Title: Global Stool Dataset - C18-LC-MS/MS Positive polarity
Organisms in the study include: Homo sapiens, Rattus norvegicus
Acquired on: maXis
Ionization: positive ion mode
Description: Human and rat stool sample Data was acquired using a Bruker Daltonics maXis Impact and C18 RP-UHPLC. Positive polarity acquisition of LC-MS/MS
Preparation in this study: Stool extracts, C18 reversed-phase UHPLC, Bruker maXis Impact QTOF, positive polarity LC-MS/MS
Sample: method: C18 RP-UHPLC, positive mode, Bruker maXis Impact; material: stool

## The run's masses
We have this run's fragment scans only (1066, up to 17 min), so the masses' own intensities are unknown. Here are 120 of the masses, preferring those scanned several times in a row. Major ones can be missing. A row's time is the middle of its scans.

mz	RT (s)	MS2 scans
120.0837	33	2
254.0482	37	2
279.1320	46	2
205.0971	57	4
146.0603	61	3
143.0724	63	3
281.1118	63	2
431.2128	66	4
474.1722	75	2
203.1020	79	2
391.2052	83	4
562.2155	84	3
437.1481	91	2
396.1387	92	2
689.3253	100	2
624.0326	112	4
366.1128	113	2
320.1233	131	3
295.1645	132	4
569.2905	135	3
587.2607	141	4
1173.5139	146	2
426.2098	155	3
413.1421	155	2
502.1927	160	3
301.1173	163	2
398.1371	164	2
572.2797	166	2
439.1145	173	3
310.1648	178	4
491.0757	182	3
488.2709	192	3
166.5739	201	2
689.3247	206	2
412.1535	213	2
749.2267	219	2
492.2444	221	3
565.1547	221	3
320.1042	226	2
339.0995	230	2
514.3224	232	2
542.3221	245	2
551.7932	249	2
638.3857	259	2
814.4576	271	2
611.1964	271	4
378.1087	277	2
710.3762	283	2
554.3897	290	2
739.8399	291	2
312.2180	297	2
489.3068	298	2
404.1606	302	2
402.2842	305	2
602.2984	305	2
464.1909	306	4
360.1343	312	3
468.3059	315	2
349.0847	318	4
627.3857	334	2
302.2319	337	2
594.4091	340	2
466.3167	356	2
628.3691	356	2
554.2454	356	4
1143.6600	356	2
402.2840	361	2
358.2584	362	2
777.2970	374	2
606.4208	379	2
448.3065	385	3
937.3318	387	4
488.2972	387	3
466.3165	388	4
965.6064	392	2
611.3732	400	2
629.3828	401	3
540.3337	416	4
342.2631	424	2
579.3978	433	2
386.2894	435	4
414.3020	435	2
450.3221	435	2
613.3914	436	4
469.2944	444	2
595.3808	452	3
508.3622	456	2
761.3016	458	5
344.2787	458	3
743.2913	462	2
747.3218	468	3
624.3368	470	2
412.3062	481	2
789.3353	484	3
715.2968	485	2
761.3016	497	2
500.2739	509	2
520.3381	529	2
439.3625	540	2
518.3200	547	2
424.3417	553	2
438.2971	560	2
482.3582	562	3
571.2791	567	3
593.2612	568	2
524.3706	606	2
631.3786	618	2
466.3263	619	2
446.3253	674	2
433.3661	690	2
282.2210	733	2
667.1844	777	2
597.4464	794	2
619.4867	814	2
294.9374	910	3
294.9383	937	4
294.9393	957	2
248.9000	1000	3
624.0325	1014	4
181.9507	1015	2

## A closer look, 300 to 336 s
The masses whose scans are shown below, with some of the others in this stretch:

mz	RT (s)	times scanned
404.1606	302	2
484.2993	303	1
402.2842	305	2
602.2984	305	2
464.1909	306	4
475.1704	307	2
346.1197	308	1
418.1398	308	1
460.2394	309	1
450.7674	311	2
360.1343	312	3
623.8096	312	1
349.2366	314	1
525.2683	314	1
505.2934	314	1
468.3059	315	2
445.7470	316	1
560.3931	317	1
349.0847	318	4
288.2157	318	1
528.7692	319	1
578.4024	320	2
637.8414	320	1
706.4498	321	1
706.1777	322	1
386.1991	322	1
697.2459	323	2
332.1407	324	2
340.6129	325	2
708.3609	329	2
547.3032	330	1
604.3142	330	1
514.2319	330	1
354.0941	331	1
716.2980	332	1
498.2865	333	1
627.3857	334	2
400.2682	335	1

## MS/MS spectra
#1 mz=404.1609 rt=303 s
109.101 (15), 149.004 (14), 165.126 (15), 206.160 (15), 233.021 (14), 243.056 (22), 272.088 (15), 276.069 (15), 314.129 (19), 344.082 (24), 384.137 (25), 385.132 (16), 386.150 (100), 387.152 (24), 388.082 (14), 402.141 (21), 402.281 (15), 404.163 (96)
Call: [M+H]+ of C20H22FN3O5; best candidate, uncertain: CCOC(=O)N1CCN(c2cc3c(cc2F)c(=O)c(C(=O)O)cn3C2CC2)CC1. Confidence 0.50.
Fragment ions: 109.101 C8H13+ | 243.056 C13H8FN2O2+ (C7H15NO3 lost) | 386.150 C20H21FN3O4+ (H2O lost) | 404.163 C20H23FN3O5+ (precursor)
Candidates for C20H22FN3O5 [M+H]+, with the chance of each: CCOC(=O)N1CCN(c2cc3c(cc2F)c(=O)c(C(=O)O)cn3C2CC2)CC1: 0.50 | not listed: 0.50

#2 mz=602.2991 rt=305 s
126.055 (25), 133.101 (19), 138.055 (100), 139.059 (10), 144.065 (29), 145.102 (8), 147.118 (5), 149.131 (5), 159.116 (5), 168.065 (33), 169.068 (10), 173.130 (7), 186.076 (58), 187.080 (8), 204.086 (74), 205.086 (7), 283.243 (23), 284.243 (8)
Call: Best ion formula, uncertain: C29H48NO10S+. Confidence 0.61.
Fragment ions: 126.055 C6H8NO2+ | 133.101 C10H13+ | 138.055 C7H8NO2+ | 144.065 C6H10NO3+ | 145.102 C11H13+ | 147.118 C11H15+ | 149.131 C11H17+ | 159.116 C12H15+ | 168.065 C8H10NO3+ | 173.130 C13H17+ | 186.076 C8H12NO4+

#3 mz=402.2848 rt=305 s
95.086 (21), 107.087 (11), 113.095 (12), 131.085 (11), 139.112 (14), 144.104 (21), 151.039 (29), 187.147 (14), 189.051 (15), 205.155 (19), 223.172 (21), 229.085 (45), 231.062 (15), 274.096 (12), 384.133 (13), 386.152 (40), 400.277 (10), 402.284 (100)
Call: Low-mass fragments fit 107.087 C8H11+, 95.086 C7H11+.

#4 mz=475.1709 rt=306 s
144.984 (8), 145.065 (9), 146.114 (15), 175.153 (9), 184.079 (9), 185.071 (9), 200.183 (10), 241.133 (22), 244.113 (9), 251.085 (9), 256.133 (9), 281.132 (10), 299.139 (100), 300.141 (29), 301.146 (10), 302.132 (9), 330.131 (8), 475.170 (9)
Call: Mass differences fit C6H8O6 to 299.139.

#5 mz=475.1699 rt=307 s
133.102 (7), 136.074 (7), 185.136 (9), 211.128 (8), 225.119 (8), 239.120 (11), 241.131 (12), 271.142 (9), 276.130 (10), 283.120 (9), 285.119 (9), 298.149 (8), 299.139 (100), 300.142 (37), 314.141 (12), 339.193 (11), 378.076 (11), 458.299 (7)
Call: Mass differences fit C6H8O6 to 299.139.

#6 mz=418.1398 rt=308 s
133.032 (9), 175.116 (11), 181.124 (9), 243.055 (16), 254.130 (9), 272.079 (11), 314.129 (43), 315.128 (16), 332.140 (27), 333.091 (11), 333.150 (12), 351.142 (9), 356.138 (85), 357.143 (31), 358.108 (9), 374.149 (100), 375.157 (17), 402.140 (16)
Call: Mass differences fit CO2 to 374.149, C3H2O3 to 332.140, C6H10O4 to 272.079.

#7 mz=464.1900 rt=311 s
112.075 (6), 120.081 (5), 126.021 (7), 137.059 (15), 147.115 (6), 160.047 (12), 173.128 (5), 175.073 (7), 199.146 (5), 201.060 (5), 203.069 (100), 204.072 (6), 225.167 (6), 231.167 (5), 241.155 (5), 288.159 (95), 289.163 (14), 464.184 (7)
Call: Ion C23H30NO9+, likely [M+H]+ of C23H29NO9; structure open. Confidence 0.90.
Fragment ions: 112.075 C6H10NO+ | 120.081 C8H10N+ | 137.059 C8H9O2+ | 147.115 C11H15+ | 199.146 C15H19+ | 201.060 C5H13O8+ | 203.069 C12H11O3+ | 288.159 C17H22NO3+ (C6H8O6 lost)
Candidates for C23H29NO9 [M+H]+, with the chance of each: COc1cc(C=CC=CC(=O)N2CCCCC2)ccc1OC1OC(C(=O)O)C(O)C(O)C1O (in silico): 0.21 | COc1ccc(C=CC=CC(=O)N2CCCCC2)cc1OC1OC(C(=O)O)C(O)C(O)C1O (in silico): 0.03 | not listed: 0.76

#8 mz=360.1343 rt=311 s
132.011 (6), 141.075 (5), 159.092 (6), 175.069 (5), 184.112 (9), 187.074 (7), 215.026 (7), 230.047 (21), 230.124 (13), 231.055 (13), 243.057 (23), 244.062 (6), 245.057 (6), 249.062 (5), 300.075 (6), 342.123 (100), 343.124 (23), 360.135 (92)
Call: Tentatively O=CN1CCN(c2cc3c(cc2F)c(=O)c(C(=O)O)cn3C2CC2)CC1 or a related isomer (C18H18FN3O4, [M+H]+). Confidence 0.52.
Fragment ions: 175.069 C6H11N2O4+ (C12H8FN lost) | 300.075 C15H11FN3O3+ (C3H8O lost) | 342.123 C18H17FN3O3+ (H2O lost) | 360.135 C18H19FN3O4+ (precursor)
Candidates for C18H18FN3O4 [M+H]+, with the chance of each: O=CN1CCN(c2cc3c(cc2F)c(=O)c(C(=O)O)cn3C2CC2)CC1: 0.27 | CN1CCN(c2cc3c(cc2F)c(=O)c(C(=O)O)cn3C2CC2)CC1=O: 0.24 | O=C1CCN(c2cc3c(cc2F)c(=O)c(C(=O)O)cn3C2CC2)CCN1: 0.09 | not listed: 0.40

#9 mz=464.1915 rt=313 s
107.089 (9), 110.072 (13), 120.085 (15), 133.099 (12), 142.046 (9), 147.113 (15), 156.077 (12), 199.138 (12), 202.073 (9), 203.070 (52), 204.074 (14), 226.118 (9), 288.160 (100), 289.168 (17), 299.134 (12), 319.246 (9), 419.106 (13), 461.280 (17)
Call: Ion C23H30NO9+, likely [M+H]+ of C23H29NO9; structure open. Confidence 0.92. Likely class: Organooxygen compounds. A better scan would help confirm this.
Fragment ions: 133.099 C10H13+ | 202.073 C8H12NO5+ | 203.070 C12H11O3+ | 288.160 C17H22NO3+ (C6H8O6 lost) | 299.134 C11H23O9+ (C12H7N lost)
Candidates for C23H29NO9 [M+H]+, with the chance of each: COc1cc(C=CC=CC(=O)N2CCCCC2)ccc1OC1OC(C(=O)O)C(O)C(O)C1O (in silico): 0.19 | COc1ccc(C=CC=CC(=O)N2CCCCC2)cc1OC1OC(C(=O)O)C(O)C(O)C1O (in silico): 0.03 | not listed: 0.78

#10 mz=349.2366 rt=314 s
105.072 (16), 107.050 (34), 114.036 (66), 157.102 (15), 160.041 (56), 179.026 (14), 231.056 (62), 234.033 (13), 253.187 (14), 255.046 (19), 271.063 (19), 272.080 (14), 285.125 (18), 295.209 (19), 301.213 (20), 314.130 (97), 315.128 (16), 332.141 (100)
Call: Best ion formula, uncertain: C21H33O4+. Some main peaks are unassigned, so the spectrum may be mixed.

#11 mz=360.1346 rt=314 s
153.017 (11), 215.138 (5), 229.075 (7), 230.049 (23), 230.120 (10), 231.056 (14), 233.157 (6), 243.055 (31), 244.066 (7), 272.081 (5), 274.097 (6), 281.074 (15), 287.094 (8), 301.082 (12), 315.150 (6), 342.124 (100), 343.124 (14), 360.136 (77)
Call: Tentatively O=CN1CCN(c2cc3c(cc2F)c(=O)c(C(=O)O)cn3C2CC2)CC1 or a related isomer (C18H18FN3O4, [M+H]+). Confidence 0.51.
Fragment ions: 153.017 C7H5O4+ | 281.074 C16H10FN2O2+ | 342.124 C18H17FN3O3+ (H2O lost) | 360.136 C18H19FN3O4+ (precursor)
Candidates for C18H18FN3O4 [M+H]+, with the chance of each: O=CN1CCN(c2cc3c(cc2F)c(=O)c(C(=O)O)cn3C2CC2)CC1: 0.26 | CN1CCN(c2cc3c(cc2F)c(=O)c(C(=O)O)cn3C2CC2)CC1=O: 0.24 | O=C1CCN(c2cc3c(cc2F)c(=O)c(C(=O)O)cn3C2CC2)CCN1: 0.09 | not listed: 0.41

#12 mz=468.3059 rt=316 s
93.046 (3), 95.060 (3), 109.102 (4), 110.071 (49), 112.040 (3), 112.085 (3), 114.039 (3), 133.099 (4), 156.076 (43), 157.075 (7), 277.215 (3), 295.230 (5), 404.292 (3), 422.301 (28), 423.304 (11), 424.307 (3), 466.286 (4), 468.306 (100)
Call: Ion C24H42N3O6+, likely [M+H]+ of C24H41N3O6; structure open. Confidence 0.91.
Fragment ions: 93.046 C5H5N2+ | 95.060 C5H7N2+ | 109.102 C8H13+ | 110.071 C5H8N3+ | 112.040 C5H6NO2+ | 112.085 C5H10N3+ | 156.076 C6H10N3O2+ | 157.075 C10H9N2+ | 277.215 C18H29O2+ (C6H13N3O4 lost) | 404.292 C23H38N3O3+ (CH2O2 + H2O lost) | 422.301 C23H40N3O4+ (CH2O2 lost) | 468.306 C24H42N3O6+ (precursor)

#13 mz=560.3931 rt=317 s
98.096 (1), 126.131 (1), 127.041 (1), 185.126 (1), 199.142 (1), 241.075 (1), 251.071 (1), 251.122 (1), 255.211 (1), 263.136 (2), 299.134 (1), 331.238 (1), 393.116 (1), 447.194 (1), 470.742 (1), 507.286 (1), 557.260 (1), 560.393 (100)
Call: Best ion formula, uncertain: C33H54NO6+. This ion alone may not settle the call. Confidence 0.68.
Fragment ions: 98.096 C6H12N+ | 251.071 C16H11O3+ | 255.211 C19H27+ | 560.393 C33H54NO6+ (precursor)

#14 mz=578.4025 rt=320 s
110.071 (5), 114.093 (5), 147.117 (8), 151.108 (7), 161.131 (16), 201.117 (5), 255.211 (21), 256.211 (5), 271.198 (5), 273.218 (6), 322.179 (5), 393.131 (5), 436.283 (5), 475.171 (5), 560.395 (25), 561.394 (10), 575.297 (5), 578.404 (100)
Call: Best ion formula, uncertain: C33H56NO7+. A better scan would help confirm this. Confidence 0.82.
Fragment ions: 147.117 C11H15+ | 161.131 C12H17+ | 255.211 C19H27+ | 273.218 C19H29O+ | 560.395 C33H54NO6+ (H2O lost) | 578.404 C33H56NO7+ (precursor)
Candidates for C33H55NO7 [M+H]+, with the chance of each: CC1CCC2(NC1)OC1CC3C4CCC5CC(OC6OC(CO)C(O)C(O)C6O)CCC5(C)C4CCC3(C)C1C2C: 0.17 | Capsicastrine, CC1CCC(C(C)C2C(O)CC3C4CC=C5CC(OC6OC(CO)C(O)C(O)C6O)CCC5(C)C4CCC32C)NC1: 0.16 | CC1CC=C(C(C)C2CCC3C4CC(O)C5CC(OC6OC(CO)C(O)C(O)C6O)CCC5(C)C4CCC23C)NC1: 0.03 | not listed: 0.64

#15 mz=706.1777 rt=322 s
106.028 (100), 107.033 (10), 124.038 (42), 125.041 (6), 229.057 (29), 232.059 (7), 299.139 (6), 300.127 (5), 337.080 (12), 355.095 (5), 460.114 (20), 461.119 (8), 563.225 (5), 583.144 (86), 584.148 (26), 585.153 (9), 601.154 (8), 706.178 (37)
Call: Best ion formula, uncertain: C36H28N5O11+. Confidence 0.61.
Fragment ions: 106.028 C6H4NO+ | 124.038 C6H6NO2+ | 706.178 C36H28N5O11+ (precursor)
Candidates for C36H27N5O11 [M+H]+, with the chance of each: O=C(OCC1OC(OC(=O)c2cccnc2)C(OC(=O)c2cccnc2)C(OC(=O)c2cccnc2)C1OC(=O)c1cccnc1)c1cccnc1 (in silico): 0.09 | O=C(OC1C(O)C(OC(=O)c2cccnc2)C(OC(=O)c2cccnc2)C(OC(=O)c2cccnc2)C1OC(=O)c1cccnc1)c1cccnc1: 0.08 | O=CC(OC(=O)c1cccnc1)C(OC(=O)c1cccnc1)C(OC(=O)c1cccnc1)C(COC(=O)c1cccnc1)OC(=O)c1cccnc1: 0.06 | not listed: 0.77

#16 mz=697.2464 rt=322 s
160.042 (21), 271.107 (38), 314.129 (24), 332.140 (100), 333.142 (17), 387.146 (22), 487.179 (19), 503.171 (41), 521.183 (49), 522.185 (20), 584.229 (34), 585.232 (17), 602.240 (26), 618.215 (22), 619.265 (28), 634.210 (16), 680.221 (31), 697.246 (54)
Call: Mass differences fit NH3 to 680.221. Formula candidates: C37H37N4O10+ 0.20; C31H41N2O16+ 0.17.

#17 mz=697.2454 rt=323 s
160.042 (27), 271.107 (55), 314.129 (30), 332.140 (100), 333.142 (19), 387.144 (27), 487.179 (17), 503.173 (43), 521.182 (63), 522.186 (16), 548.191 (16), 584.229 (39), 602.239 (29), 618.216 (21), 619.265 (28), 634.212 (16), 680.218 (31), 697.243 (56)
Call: Mass differences fit NH3 to 680.218. Formula candidates: C31H41N2O16+ 0.51; C32H45N2O11S2+ 0.20; C34H41N4O10S+ 0.09. If C31H41N2O16+: peaks explained: 680.218 C31H38NO16+, 634.212 C30H36NO14+, 618.216 C30H36NO13+, 584.229 C27H38NO13+, 387.144 C21H23O7+, 271.107 C15H15N2O3+.

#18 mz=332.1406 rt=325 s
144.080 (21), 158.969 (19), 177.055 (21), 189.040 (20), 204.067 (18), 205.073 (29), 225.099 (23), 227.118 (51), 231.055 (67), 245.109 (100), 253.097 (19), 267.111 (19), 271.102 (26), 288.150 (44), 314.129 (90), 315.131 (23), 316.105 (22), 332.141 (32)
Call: Ion C17H19FN3O3+, likely [M+H]+ of C17H18FN3O3; structure open. Confidence 1.00. Likely class: Quinolines and derivatives.
Fragment ions: 177.055 C10H9O3+ (C7H10FN3 lost) | 204.067 C11H10NO3+ (C6H9FN2 lost) | 231.055 C12H8FN2O2+ (C5H11NO lost) | 288.150 C16H19FN3O+ (CO2 lost) | 314.129 C17H17FN3O2+ (H2O lost) | 316.105 C16H15FN3O3+ (CH4 lost) | 332.141 C17H19FN3O3+ (precursor)

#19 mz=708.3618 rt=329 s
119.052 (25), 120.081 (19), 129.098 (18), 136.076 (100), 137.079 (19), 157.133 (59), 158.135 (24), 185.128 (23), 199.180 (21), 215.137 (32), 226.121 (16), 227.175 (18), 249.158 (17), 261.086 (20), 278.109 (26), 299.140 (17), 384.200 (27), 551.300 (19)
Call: Low-mass fragments fit 120.081 C8H10N+. Commonly read as 120.081 (phenylalanine immonium), though other structures fit.

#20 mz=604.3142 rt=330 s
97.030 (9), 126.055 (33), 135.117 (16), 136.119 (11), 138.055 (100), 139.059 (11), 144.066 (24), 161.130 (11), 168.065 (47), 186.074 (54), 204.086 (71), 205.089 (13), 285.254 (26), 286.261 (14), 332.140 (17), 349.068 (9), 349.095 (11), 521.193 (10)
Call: Best ion formula, uncertain: C32H46NO10+. This spectrum alone may not be enough to confirm it. Confidence 0.60.
Fragment ions: 135.117 C10H15+ | 161.130 C12H17+ | 168.065 C8H10NO3+ | 186.074 C8H12NO4+ | 204.086 C8H14NO5+ | 285.254 C21H33+ | 332.140 C25H18N+

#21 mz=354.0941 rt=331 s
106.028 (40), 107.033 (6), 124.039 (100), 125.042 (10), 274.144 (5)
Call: Formula candidates: C15H20N3O3S2+ 0.36.

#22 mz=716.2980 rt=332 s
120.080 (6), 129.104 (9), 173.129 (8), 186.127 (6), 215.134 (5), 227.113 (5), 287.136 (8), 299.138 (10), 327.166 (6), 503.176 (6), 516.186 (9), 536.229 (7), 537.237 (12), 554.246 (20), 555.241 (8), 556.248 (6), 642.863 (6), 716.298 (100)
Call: Mass differences fit C6H10O5 to 554.246. Low-mass fragments fit 129.104 C6H13N2O+.

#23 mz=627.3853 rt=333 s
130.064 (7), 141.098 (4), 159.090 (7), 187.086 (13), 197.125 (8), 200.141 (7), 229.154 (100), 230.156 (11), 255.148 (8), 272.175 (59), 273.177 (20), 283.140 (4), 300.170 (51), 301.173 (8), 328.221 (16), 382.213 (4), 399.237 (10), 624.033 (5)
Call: Ion C33H51N6O6+, likely [M+H]+ of C33H50N6O6; structure open. Confidence 0.95.
Fragment ions: 130.064 C9H8N+ | 159.090 C10H11N2+ | 187.086 C11H11N2O+ | 197.125 C5H17N4O4+ | 200.141 C14H18N+ | 229.154 C11H21N2O3+ | 255.148 C16H19N2O+ | 272.175 C16H22N3O+ | 283.140 C12H19N4O4+ | 300.170 C17H22N3O2+ | 382.213 C22H28N3O3+

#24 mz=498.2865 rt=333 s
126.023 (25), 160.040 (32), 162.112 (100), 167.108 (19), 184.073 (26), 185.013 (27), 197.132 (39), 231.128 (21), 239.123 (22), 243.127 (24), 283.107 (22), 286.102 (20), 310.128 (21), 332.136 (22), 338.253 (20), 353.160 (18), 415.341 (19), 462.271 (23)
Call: Best ion formula, uncertain: C26H44NO6S+. Confidence 0.53. Likely class: Steroids and steroid derivatives.
Fragment ions: 126.023 C2H8NO3S+ | 160.040 C9H6NO2+ | 162.112 C7H16NO3+ | 197.132 C15H17+ | 462.271 C26H40NO4S+ (2 H2O lost)

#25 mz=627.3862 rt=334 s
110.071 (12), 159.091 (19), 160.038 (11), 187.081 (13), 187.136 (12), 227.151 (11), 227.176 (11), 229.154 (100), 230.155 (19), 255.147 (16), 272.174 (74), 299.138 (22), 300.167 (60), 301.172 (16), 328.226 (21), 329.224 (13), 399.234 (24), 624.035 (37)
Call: Ion C33H51N6O6+, likely [M+H]+ of C33H50N6O6; structure open. A better scan would help confirm this. Confidence 0.92.
Fragment ions: 110.071 C5H8N3+ | 159.091 C10H11N2+ | 187.081 C6H11N4O3+ | 227.176 C12H23N2O2+ | 229.154 C11H21N2O3+ | 299.138 C17H19N2O3+ | 328.226 C21H30NO2+

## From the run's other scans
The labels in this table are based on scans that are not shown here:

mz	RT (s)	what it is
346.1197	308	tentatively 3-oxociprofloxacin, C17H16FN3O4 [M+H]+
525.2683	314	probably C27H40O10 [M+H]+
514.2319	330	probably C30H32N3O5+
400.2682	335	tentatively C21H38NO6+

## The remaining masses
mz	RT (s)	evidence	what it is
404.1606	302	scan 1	tentatively CCOC(=O)N1CCN(c2cc3c(cc2F)c(=O)c(C(=O)O)cn3C2CC2)CC1, C20H22FN3O5 [M+H]+
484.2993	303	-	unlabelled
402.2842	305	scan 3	unlabelled
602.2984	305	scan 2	tentatively C29H48NO10S+
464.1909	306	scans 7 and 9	probably C23H29NO9 [M+H]+
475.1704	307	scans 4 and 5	unlabelled
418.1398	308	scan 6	unlabelled
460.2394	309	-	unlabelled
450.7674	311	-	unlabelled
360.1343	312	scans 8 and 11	tentatively O=CN1CCN(c2cc3c(cc2F)c(=O)c(C(=O)O)cn3C2CC2)CC1 or an isomer, C18H18FN3O4 [M+H]+
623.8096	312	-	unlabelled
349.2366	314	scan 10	tentatively C21H33O4+ (the spectrum may be mixed)
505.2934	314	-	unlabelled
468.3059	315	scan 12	probably C24H41N3O6 [M+H]+
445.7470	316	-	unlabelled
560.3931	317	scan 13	tentatively C33H54NO6+
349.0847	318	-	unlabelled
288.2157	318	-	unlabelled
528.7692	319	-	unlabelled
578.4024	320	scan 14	tentatively C33H56NO7+
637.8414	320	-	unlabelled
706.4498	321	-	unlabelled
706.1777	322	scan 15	tentatively C36H28N5O11+
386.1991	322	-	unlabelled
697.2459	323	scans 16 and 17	unlabelled
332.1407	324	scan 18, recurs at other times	probably C17H18FN3O3 [M+H]+ (perhaps background, or a peak's tail)
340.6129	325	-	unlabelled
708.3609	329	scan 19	unlabelled
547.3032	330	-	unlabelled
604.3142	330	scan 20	tentatively C32H46NO10+
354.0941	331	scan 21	unlabelled
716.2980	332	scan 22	unlabelled
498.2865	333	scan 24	tentatively C26H44NO6S+
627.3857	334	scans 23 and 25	probably C33H50N6O6 [M+H]+